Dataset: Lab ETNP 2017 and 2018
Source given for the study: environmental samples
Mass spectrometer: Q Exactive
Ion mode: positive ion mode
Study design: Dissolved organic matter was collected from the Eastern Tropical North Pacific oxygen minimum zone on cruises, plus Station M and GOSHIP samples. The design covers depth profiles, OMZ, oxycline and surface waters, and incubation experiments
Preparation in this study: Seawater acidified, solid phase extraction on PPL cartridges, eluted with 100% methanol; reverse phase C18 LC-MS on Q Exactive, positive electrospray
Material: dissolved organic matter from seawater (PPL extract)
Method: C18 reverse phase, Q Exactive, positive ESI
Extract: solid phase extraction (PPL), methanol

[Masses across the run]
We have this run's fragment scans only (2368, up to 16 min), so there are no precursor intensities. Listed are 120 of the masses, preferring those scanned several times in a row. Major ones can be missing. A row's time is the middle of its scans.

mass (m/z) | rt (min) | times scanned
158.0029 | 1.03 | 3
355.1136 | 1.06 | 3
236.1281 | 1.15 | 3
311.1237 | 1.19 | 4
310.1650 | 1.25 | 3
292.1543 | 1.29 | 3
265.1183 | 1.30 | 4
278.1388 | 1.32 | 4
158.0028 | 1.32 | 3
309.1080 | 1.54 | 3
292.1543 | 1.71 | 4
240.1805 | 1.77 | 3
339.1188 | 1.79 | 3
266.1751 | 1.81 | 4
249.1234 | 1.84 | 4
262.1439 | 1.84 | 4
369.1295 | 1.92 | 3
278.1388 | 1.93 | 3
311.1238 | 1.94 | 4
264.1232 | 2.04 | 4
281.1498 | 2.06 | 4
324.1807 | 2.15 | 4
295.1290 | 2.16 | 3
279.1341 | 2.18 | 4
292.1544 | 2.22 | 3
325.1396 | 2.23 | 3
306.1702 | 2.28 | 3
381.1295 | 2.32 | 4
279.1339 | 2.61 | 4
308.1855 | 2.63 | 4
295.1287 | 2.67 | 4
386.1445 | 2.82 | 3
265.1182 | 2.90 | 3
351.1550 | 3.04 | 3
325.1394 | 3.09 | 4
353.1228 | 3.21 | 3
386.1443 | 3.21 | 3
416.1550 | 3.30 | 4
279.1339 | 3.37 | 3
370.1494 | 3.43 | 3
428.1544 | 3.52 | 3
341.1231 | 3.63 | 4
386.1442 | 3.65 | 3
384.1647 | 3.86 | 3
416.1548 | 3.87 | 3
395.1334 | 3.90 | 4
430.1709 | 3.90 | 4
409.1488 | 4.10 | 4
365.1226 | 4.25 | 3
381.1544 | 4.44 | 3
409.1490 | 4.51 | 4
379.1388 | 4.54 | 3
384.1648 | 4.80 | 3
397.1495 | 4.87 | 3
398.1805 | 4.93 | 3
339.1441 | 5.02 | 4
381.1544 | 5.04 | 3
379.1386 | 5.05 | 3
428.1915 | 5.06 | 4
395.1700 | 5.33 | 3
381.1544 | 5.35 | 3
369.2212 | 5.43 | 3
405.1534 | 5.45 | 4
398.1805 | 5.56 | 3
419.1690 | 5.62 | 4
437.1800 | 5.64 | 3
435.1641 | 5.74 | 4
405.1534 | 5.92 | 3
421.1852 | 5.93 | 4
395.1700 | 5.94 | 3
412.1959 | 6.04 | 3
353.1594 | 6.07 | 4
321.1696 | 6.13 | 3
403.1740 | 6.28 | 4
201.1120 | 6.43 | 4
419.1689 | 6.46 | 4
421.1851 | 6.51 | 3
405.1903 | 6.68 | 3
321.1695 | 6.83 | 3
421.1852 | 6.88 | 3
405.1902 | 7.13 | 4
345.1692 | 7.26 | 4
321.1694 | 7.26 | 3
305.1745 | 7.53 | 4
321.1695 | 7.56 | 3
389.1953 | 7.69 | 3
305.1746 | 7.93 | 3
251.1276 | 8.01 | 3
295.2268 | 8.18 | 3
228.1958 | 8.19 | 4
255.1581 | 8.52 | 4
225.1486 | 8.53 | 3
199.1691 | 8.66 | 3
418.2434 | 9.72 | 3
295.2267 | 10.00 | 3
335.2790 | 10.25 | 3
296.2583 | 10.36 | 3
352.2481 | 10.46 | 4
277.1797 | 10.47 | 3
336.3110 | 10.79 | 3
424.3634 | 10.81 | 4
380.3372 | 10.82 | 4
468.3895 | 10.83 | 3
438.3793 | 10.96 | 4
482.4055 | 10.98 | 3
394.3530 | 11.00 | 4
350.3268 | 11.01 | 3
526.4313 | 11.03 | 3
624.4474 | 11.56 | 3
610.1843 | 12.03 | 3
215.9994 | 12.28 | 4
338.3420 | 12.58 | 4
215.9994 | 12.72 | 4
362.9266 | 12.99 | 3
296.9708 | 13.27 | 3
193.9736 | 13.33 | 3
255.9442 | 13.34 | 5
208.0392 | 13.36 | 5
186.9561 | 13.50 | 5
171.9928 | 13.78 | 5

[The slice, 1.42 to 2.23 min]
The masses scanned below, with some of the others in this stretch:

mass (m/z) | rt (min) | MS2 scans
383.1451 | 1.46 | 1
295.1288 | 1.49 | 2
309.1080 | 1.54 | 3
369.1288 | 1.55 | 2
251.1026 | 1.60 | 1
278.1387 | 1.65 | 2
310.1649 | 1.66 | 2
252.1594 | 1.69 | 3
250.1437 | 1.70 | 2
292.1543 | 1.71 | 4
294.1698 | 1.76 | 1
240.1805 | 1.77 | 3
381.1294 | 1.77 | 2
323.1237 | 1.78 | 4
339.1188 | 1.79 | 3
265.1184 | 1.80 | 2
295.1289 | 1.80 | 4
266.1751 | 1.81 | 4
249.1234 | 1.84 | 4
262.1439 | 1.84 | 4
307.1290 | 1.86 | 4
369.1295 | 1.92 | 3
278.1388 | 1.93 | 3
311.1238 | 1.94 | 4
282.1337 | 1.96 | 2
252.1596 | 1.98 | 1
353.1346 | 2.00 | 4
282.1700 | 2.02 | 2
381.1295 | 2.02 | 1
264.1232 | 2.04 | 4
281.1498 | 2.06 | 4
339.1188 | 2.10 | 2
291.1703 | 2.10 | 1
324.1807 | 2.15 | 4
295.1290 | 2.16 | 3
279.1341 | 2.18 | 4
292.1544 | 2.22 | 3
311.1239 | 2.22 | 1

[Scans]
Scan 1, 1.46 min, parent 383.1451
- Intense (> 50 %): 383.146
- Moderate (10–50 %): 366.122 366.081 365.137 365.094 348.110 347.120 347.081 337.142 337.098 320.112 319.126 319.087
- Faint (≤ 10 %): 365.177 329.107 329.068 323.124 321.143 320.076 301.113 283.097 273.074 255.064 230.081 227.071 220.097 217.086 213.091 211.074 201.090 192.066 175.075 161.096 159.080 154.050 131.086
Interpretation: Losses from the precursor: C2H4O2 to 323.124. By mass alone: 154.050 C7H8NO3+, 131.086 C10H11+.

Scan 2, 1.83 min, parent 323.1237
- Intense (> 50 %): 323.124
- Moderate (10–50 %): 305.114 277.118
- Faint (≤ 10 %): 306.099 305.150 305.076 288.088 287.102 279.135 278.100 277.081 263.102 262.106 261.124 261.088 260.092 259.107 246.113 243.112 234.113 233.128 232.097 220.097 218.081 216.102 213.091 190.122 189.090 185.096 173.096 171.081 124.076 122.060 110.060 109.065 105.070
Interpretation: Composition C15H19N2O6+; not identified further. (p = 0.99).
Peak formulas, by exact mass:
  105.070 C8H9+
  109.065 C7H9O+
  110.060 C6H8NO+
  122.060 C7H8NO+
  124.076 C7H10NO+
  171.081 C12H11O+
  173.096 C12H13O+
  185.096 C13H13O+
  190.122 C12H16NO+
  213.091 C14H13O2+
  216.102 C13H14NO2+
  218.081 C12H12NO3+
  220.097 C12H14NO3+
  232.097 C13H14NO3+ loss of C2H5NO3
  233.128 C13H17N2O2+ loss of C2H2O4
  234.113 C13H16NO3+ loss of C2H3NO3
  243.112 C14H15N2O2+ loss of CH4O4
  246.113 C14H16NO3+ loss of CH3NO3
  259.107 C14H15N2O3+ loss of CH2O2 + H2O
  260.092 C14H14NO4+ loss of CH5NO2
  261.124 C14H17N2O3+ loss of CH2O3
  263.102 C13H15N2O4+ loss of C2H4O2
  277.081 C13H13N2O5+ loss of C2H6O
  277.118 C14H17N2O4+ loss of CH2O2
  279.135 C14H19N2O4+ loss of CO2
  288.088 C15H14NO5+ loss of H2O + NH3
  305.114 C15H17N2O5+ loss of H2O
  323.124 C15H19N2O6+ precursor

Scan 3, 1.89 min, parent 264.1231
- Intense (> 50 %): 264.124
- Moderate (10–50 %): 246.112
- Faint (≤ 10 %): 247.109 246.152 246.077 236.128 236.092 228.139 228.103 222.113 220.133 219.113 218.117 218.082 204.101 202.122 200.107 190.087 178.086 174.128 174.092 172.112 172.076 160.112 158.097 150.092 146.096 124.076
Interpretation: Composition C14H18NO4+; not identified further. (p = 1.00).
Peak formulas, by exact mass:
  124.076 C7H10NO+
  146.096 C10H12N+
  150.092 C9H12NO+
  158.097 C11H12N+
  160.112 C11H14N+
  172.076 C11H10NO+ loss of C3H8O3
  172.112 C12H14N+ loss of C2H4O4
  174.092 C11H12NO+ loss of C3H6O3
  174.128 C12H16N+ loss of C2H2O4
  178.086 C10H12NO2+ loss of C4H6O2
  190.087 C11H12NO2+ loss of C3H6O2
  200.107 C13H14NO+ loss of CH2O2 + H2O
  202.122 C13H16NO+ loss of CH2O3
  204.101 C12H14NO2+ loss of C2H4O2
  218.082 C12H12NO3+ loss of C2H6O
  218.117 C13H16NO2+ loss of CH2O2
  220.133 C13H18NO2+ loss of CO2
  222.113 C12H16NO3+ loss of C2H2O
  236.092 C12H14NO4+ loss of C2H4
  236.128 C13H18NO3+ loss of CO
  246.112 C14H16NO3+ loss of H2O
  264.124 C14H18NO4+ precursor

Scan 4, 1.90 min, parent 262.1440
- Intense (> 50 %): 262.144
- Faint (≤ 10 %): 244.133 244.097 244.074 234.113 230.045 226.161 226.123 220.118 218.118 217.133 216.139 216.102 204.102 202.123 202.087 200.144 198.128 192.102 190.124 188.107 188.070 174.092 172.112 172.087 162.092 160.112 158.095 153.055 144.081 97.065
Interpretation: Composition C15H20NO3+; not identified further. (p = 0.99).
Peak formulas, by exact mass:
  97.065 C6H9O+
  144.081 C10H10N+
  153.055 C8H9O3+
  160.112 C11H14N+
  162.092 C10H12NO+
  172.087 C12H12O+•
  172.112 C12H14N+ loss of C3H6O3
  174.092 C11H12NO+ loss of C4H8O2
  188.070 C11H10NO2+ loss of C4H10O
  188.107 C12H14NO+ loss of C3H6O2
  190.124 C12H16NO+ loss of C3H4O2
  192.102 C11H14NO2+ loss of C4H6O
  198.128 C14H16N+ loss of CH2O2 + H2O
  200.144 C14H18N+ loss of CH2O3
  202.087 C12H12NO2+ loss of C3H8O
  202.123 C13H16NO+ loss of C2H4O2
  204.102 C12H14NO2+ loss of C3H6O
  216.102 C13H14NO2+ loss of C2H6O
  216.139 C14H18NO+ loss of CH2O2
  218.118 C13H16NO2+ loss of C2H4O
  226.123 C15H16NO+ loss of 2 H2O
  234.113 C13H16NO3+ loss of C2H4
  244.133 C15H18NO2+ loss of H2O
  262.144 C15H20NO3+ precursor

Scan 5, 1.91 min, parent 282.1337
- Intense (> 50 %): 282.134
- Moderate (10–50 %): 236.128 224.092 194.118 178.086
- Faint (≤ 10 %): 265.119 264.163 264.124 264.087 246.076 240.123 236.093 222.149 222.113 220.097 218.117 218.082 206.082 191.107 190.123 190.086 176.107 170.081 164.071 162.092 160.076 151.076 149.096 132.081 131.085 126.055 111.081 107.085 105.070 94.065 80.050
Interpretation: C14H20NO5+; most likely C14H19NO5 as [M+H]+. No structure assigned. (p = 0.94). Likely class: Carboxylic acids and derivatives.
Peak formulas, by exact mass:
  80.050 C5H6N+
  94.065 C6H8N+
  105.070 C8H9+
  107.085 C8H11+
  111.081 C7H11O+
  126.055 C6H8NO2+
  131.085 C10H11+
  132.081 C9H10N+
  149.096 C10H13O+
  151.076 C9H11O2+
  160.076 C10H10NO+
  162.092 C10H12NO+
  164.071 C9H10NO2+
  170.081 C8H12NO3+
  176.107 C11H14NO+
  178.086 C10H12NO2+
  190.086 C11H12NO2+ loss of C3H8O3
  190.123 C12H16NO+ loss of C2H4O4
  191.107 C12H15O2+ loss of C2H5NO3
  194.118 C11H16NO2+ loss of C3H4O3
  206.082 C11H12NO3+ loss of C3H8O2
  218.082 C12H12NO3+
  218.117 C13H16NO2+ loss of CH2O2 + H2O
  220.097 C12H14NO3+ loss of C2H6O2
  222.113 C12H16NO3+ loss of C2H4O2
  224.092 C11H14NO4+ loss of C3H6O
  236.128 C13H18NO3+ loss of CH2O2
  240.123 C12H18NO4+ loss of C2H2O
  264.124 C14H18NO4+ loss of H2O
  282.134 C14H20NO5+ precursor
Structure candidates for C14H19NO5 [M+H]+, most likely first:
  CC(=O)C=CC=C(C)C1CNC(C(=O)O)C1CC(=O)O (in silico) (0.22)
  none of these (0.78)

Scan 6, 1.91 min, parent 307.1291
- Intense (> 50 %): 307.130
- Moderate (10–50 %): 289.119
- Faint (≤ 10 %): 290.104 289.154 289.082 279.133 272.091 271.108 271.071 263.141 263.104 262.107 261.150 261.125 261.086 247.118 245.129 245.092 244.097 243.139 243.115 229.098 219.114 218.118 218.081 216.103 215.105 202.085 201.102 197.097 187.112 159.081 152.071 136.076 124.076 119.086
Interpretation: Composition C15H19N2O5+; not identified further. (p = 0.99).
Peak formulas, by exact mass:
  119.086 C9H11+
  124.076 C7H10NO+
  136.076 C8H10NO+
  152.071 C8H10NO2+
  159.081 C11H11O+
  187.112 C13H15O+
  201.102 C12H13N2O+
  202.085 C12H12NO2+
  218.081 C12H12NO3+ loss of C3H7NO2
  218.118 C13H16NO2+ loss of C2H3NO3
  219.114 C12H15N2O2+ loss of C3H4O3
  244.097 C14H14NO3+ loss of CH5NO2
  245.092 C13H13N2O3+ loss of C2H6O2
  245.129 C14H17N2O2+ loss of CH2O3
  261.086 C13H13N2O4+ loss of C2H6O
  262.107 C14H16NO4+ loss of CH3NO
  263.104 C13H15N2O4+ loss of C2H4O
  271.108 C15H15N2O3+ loss of 2 H2O
  272.091 C15H14NO4+ loss of H2O + NH3
  279.133 C14H19N2O4+ loss of CO
  289.119 C15H17N2O4+ loss of H2O
  307.130 C15H19N2O5+ precursor

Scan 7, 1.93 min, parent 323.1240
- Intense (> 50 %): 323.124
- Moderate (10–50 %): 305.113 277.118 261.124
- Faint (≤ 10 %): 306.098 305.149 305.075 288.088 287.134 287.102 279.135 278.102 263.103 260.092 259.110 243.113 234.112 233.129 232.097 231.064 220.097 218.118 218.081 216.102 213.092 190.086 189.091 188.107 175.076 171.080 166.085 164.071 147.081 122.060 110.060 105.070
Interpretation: Composition C15H19N2O6+; not identified further. (p = 0.99).
Peak formulas, by exact mass:
  105.070 C8H9+
  110.060 C6H8NO+
  122.060 C7H8NO+
  147.081 C10H11O+
  164.071 C9H10NO2+
  166.085 C9H12NO2+
  171.080 C12H11O+
  175.076 C11H11O2+
  188.107 C12H14NO+
  189.091 C12H13O2+
  190.086 C11H12NO2+
  213.092 C14H13O2+
  216.102 C13H14NO2+
  218.081 C12H12NO3+
  218.118 C13H16NO2+
  220.097 C12H14NO3+
  232.097 C13H14NO3+ loss of C2H5NO3
  233.129 C13H17N2O2+ loss of C2H2O4
  234.112 C13H16NO3+ loss of C2H3NO3
  243.113 C14H15N2O2+ loss of CH4O4
  260.092 C14H14NO4+ loss of CH5NO2
  261.124 C14H17N2O3+ loss of CH2O3
  263.103 C13H15N2O4+ loss of C2H4O2
  277.118 C14H17N2O4+ loss of CH2O2
  278.102 C14H16NO5+ loss of CH3NO
  279.135 C14H19N2O4+ loss of CO2
  287.102 C15H15N2O4+ loss of 2 H2O
  305.113 C15H17N2O5+ loss of H2O
  306.098 C15H16NO6+ loss of NH3
  323.124 C15H19N2O6+ precursor

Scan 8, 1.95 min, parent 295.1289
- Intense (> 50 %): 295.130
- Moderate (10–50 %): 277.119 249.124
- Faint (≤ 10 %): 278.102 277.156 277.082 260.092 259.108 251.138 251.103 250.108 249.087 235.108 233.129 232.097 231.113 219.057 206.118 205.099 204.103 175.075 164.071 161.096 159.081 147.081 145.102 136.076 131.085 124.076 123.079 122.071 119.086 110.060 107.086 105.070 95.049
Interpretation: Composition C14H19N2O5+; not identified further. (p = 1.00).
Peak formulas, by exact mass:
  95.049 C6H7O+
  105.070 C8H9+
  107.086 C8H11+
  110.060 C6H8NO+
  119.086 C9H11+
  124.076 C7H10NO+
  131.085 C10H11+
  136.076 C8H10NO+
  145.102 C11H13+
  147.081 C10H11O+
  159.081 C11H11O+
  161.096 C11H13O+
  164.071 C9H10NO2+
  175.075 C11H11O2+
  204.103 C12H14NO2+ loss of C2H5NO3
  206.118 C12H16NO2+ loss of C2H3NO3
  231.113 C13H15N2O2+ loss of CH2O2 + H2O
  232.097 C13H14NO3+ loss of CH5NO2
  233.129 C13H17N2O2+ loss of CH2O3
  235.108 C12H15N2O3+ loss of C2H4O2
  249.087 C12H13N2O4+ loss of C2H6O
  249.124 C13H17N2O3+ loss of CH2O2
  250.108 C13H16NO4+ loss of CH3NO
  251.103 C12H15N2O4+ loss of C2H4O
  251.138 C13H19N2O3+ loss of CO2
  259.108 C14H15N2O3+ loss of 2 H2O
  260.092 C14H14NO4+ loss of H2O + NH3
  277.119 C14H17N2O4+ loss of H2O
  278.102 C14H16NO5+ loss of NH3
  295.130 C14H19N2O5+ precursor

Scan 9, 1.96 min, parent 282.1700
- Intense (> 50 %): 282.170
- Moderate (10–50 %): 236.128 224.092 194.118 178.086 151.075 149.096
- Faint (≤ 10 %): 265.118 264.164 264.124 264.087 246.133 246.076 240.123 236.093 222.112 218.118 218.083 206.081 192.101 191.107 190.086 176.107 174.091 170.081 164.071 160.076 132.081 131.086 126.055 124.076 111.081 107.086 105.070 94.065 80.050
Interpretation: Composition C15H24NO4+; not identified further. (p = 1.00).
Peak formulas, by exact mass:
  80.050 C5H6N+
  94.065 C6H8N+
  105.070 C8H9+
  107.086 C8H11+
  111.081 C7H11O+
  124.076 C7H10NO+
  126.055 C6H8NO2+
  131.086 C10H11+
  132.081 C9H10N+
  149.096 C10H13O+
  151.075 C9H11O2+
  164.071 C9H10NO2+
  170.081 C8H12NO3+
  176.107 C11H14NO+
  178.086 C10H12NO2+
  191.107 C12H15O2+ loss of C3H9NO2
  194.118 C11H16NO2+ loss of C4H8O2
  218.118 C13H16NO2+
  222.112 C12H16NO3+ loss of C3H8O
  224.092 C11H14NO4+ loss of C4H10
  236.128 C13H18NO3+ loss of C2H6O
  240.123 C12H18NO4+ loss of C3H6
  282.170 C15H24NO4+ precursor

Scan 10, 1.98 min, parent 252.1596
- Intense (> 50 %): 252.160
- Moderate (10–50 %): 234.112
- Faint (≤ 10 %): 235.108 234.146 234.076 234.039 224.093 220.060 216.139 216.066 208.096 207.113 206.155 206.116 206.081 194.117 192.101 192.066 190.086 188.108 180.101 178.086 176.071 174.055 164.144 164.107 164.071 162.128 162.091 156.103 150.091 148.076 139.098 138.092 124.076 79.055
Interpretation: Ion formula probably C14H22NO3+.

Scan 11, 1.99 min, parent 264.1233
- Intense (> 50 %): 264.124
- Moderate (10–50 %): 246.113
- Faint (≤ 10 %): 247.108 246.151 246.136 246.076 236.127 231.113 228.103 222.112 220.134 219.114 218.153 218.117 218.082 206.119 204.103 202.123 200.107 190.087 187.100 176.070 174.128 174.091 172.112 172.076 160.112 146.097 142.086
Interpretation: Elutes with scan 5, and the two masses fit one molecule, C14H19NO5, as [M+H]+ there and [M+H-H2O]+ here. That would make the ion C14H18NO4+.
Peak formulas, by exact mass:
  142.086 C7H12NO2+
  146.097 C10H12N+
  160.112 C11H14N+
  172.076 C11H10NO+ loss of C3H8O3
  172.112 C12H14N+ loss of C2H4O4
  174.091 C11H12NO+ loss of C3H6O3
  174.128 C12H16N+ loss of C2H2O4
  176.070 C10H10NO2+ loss of C4H8O2
  190.087 C11H12NO2+ loss of C3H6O2
  200.107 C13H14NO+ loss of CH2O2 + H2O
  202.123 C13H16NO+ loss of CH2O3
  204.103 C12H14NO2+ loss of C2H4O2
  206.119 C12H16NO2+ loss of C2H2O2
  218.117 C13H16NO2+ loss of CH2O2
  220.134 C13H18NO2+ loss of CO2
  222.112 C12H16NO3+ loss of C2H2O
  228.103 C14H14NO2+ loss of 2 H2O
  246.113 C14H16NO3+ loss of H2O
  264.124 C14H18NO4+ precursor

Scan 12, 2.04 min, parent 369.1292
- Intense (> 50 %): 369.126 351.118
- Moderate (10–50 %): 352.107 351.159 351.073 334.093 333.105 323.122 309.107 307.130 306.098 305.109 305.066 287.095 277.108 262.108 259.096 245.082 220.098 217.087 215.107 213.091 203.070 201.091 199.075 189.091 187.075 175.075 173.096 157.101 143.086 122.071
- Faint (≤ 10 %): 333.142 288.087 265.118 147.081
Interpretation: Losses from the precursor: H2O to 351.118, H2O + NH3 to 334.093, C2H4O2 to 309.107. By mass alone: 157.101 C12H13+, 143.086 C11H11+, 122.071 C6H8N3+.

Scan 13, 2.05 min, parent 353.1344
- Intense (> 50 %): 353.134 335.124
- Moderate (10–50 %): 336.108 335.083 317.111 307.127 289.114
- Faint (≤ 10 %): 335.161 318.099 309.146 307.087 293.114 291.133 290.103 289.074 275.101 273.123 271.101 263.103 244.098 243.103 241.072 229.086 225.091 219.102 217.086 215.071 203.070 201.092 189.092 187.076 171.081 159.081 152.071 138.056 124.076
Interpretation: Ion formula probably C16H21N2O7+. (p = 0.60).
Peak formulas, by exact mass:
  124.076 C7H10NO+
  138.056 C7H8NO2+
  152.071 C8H10NO2+
  159.081 C11H11O+
  171.081 C12H11O+
  187.076 C12H11O2+
  189.092 C12H13O2+
  201.092 C13H13O2+
  203.070 C12H11O3+
  215.071 C13H11O3+
  217.086 C13H13O3+
  219.102 C13H15O3+
  225.091 C15H13O2+
  229.086 C14H13O3+
  244.098 C14H14NO3+
  263.103 C13H15N2O4+ loss of C3H6O3
  273.123 C15H17N2O3+ loss of CH4O4
  290.103 C15H16NO5+ loss of CH5NO2
  293.114 C14H17N2O5+ loss of C2H4O2
  309.146 C15H21N2O5+ loss of CO2
  335.124 C16H19N2O6+ loss of H2O
  336.108 C16H18NO7+ loss of NH3
  353.134 C16H21N2O7+ precursor

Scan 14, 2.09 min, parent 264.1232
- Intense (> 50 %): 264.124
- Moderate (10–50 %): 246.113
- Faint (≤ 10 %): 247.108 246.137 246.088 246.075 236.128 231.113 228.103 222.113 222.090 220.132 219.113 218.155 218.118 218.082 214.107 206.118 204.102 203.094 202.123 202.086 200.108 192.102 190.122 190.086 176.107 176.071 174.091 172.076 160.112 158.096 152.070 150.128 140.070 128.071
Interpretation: Comes out with scan 5, and together they fit one molecule, C14H19NO5, as [M+H]+ there and [M+H-H2O]+ here. The ion is then C14H18NO4+.
Peak formulas, by exact mass:
  128.071 C6H10NO2+
  140.070 C7H10NO2+
  150.128 C10H16N+
  152.070 C8H10NO2+
  158.096 C11H12N+
  160.112 C11H14N+
  172.076 C11H10NO+ loss of C3H8O3
  174.091 C11H12NO+ loss of C3H6O3
  176.071 C10H10NO2+ loss of C4H8O2
  176.107 C11H14NO+ loss of C3H4O3
  190.086 C11H12NO2+ loss of C3H6O2
  190.122 C12H16NO+ loss of C2H2O3
  192.102 C11H14NO2+ loss of C3H4O2
  200.108 C13H14NO+ loss of CH2O2 + H2O
  202.086 C12H12NO2+ loss of C2H6O2
  202.123 C13H16NO+ loss of CH2O3
  204.102 C12H14NO2+ loss of C2H4O2
  206.118 C12H16NO2+ loss of C2H2O2
  214.107 C10H16NO4+ loss of C4H2
  218.082 C12H12NO3+ loss of C2H6O
  218.118 C13H16NO2+ loss of CH2O2
  222.113 C12H16NO3+ loss of C2H2O
  228.103 C14H14NO2+ loss of 2 H2O
  236.128 C13H18NO3+ loss of CO
  246.113 C14H16NO3+ loss of H2O
  264.124 C14H18NO4+ precursor

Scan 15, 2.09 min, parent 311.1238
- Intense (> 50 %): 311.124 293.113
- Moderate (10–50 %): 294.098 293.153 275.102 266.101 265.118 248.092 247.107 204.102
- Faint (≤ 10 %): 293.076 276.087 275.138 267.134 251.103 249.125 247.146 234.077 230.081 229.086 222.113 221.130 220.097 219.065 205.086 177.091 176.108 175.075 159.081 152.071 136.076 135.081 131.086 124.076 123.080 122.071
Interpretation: Composition C14H19N2O6+; not identified further. (p = 1.00).
Peak formulas, by exact mass:
  123.080 C8H11O+
  124.076 C7H10NO+
  131.086 C10H11+
  135.081 C9H11O+
  136.076 C8H10NO+
  152.071 C8H10NO2+
  159.081 C11H11O+
  175.075 C11H11O2+
  176.108 C11H14NO+
  177.091 C11H13O2+
  204.102 C12H14NO2+
  205.086 C12H13O3+
  219.065 C12H11O4+ loss of C2H8N2O2
  220.097 C12H14NO3+ loss of C2H5NO3
  222.113 C12H16NO3+ loss of C2H3NO3
  230.081 C13H12NO3+
  234.077 C12H12NO4+ loss of C2H7NO2
  247.107 C13H15N2O3+ loss of CH2O2 + H2O
  248.092 C13H14NO4+ loss of CH5NO2
  251.103 C12H15N2O4+ loss of C2H4O2
  265.118 C13H17N2O4+ loss of CH2O2
  266.101 C13H16NO5+ loss of CH3NO
  267.134 C13H19N2O4+ loss of CO2
  275.102 C14H15N2O4+ loss of 2 H2O
  276.087 C14H14NO5+ loss of H2O + NH3
  293.113 C14H17N2O5+ loss of H2O
  294.098 C14H16NO6+ loss of NH3
  311.124 C14H19N2O6+ precursor

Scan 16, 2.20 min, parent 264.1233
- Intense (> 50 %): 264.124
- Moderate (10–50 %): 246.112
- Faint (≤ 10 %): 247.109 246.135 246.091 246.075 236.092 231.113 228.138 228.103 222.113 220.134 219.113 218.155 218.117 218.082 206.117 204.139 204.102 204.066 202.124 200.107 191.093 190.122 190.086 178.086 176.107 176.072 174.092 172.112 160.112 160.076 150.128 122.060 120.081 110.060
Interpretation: This mass peaks at the same time as that of scan 5, and together they fit one molecule, C14H19NO5, as [M+H]+ there and [M+H-H2O]+ here. That would make the ion C14H18NO4+.
Peak formulas, by exact mass:
  110.060 C6H8NO+
  120.081 C8H10N+
  122.060 C7H8NO+
  150.128 C10H16N+
  160.076 C10H10NO+
  160.112 C11H14N+
  172.112 C12H14N+ loss of C2H4O4
  174.092 C11H12NO+ loss of C3H6O3
  176.107 C11H14NO+ loss of C3H4O3
  178.086 C10H12NO2+ loss of C4H6O2
  190.086 C11H12NO2+ loss of C3H6O2
  190.122 C12H16NO+ loss of C2H2O3
  200.107 C13H14NO+ loss of CH2O2 + H2O
  202.124 C13H16NO+ loss of CH2O3
  204.066 C11H10NO3+ loss of C3H8O
  204.102 C12H14NO2+ loss of C2H4O2
  206.117 C12H16NO2+ loss of C2H2O2
  218.082 C12H12NO3+ loss of C2H6O
  218.117 C13H16NO2+ loss of CH2O2
  220.134 C13H18NO2+ loss of CO2
  222.113 C12H16NO3+ loss of C2H2O
  228.103 C14H14NO2+ loss of 2 H2O
  236.092 C12H14NO4+ loss of C2H4
  246.112 C14H16NO3+ loss of H2O
  264.124 C14H18NO4+ precursor

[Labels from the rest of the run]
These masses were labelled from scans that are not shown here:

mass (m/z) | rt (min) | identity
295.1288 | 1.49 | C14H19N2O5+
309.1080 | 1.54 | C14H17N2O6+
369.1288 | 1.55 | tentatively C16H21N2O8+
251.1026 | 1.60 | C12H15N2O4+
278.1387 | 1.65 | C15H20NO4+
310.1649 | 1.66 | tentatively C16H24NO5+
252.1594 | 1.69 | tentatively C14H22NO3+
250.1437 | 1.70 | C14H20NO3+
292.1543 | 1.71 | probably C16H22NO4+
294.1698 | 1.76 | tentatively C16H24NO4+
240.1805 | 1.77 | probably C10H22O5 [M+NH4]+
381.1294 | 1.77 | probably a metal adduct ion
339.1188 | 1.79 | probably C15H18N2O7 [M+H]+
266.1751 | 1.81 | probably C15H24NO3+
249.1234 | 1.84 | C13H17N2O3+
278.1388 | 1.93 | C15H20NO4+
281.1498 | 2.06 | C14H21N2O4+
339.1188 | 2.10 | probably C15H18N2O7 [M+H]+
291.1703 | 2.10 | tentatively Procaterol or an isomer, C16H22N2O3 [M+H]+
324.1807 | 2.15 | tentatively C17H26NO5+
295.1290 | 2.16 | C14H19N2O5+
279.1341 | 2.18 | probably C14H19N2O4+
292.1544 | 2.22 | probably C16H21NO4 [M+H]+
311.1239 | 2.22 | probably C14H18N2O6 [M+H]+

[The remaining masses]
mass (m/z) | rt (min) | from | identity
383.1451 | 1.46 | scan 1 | unlabelled
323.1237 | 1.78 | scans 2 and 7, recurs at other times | C15H19N2O6+ (perhaps background, or a peak's tail)
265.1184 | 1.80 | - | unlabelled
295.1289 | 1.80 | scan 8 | C14H19N2O5+
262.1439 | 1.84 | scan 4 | C15H20NO3+
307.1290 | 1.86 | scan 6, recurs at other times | C15H19N2O5+ (perhaps background, or a peak's tail)
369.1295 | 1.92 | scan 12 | unlabelled
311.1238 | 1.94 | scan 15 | C14H19N2O6+
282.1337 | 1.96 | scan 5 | probably C14H19NO5 [M+H]+
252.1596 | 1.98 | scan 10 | tentatively C14H22NO3+
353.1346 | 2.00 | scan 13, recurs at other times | tentatively C16H21N2O7+ (perhaps background, or a peak's tail)
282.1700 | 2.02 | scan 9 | C15H24NO4+
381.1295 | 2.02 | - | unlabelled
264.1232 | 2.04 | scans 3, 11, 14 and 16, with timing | probably [M+H-H2O]+ of the molecule that gives 282.1337 (C14H19NO5)

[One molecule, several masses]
- At 1.96 min, 2 masses probably come from one molecule, C14H19NO5: 282.1337 [M+H]+ and 264.1232 [M+H-H2O]+.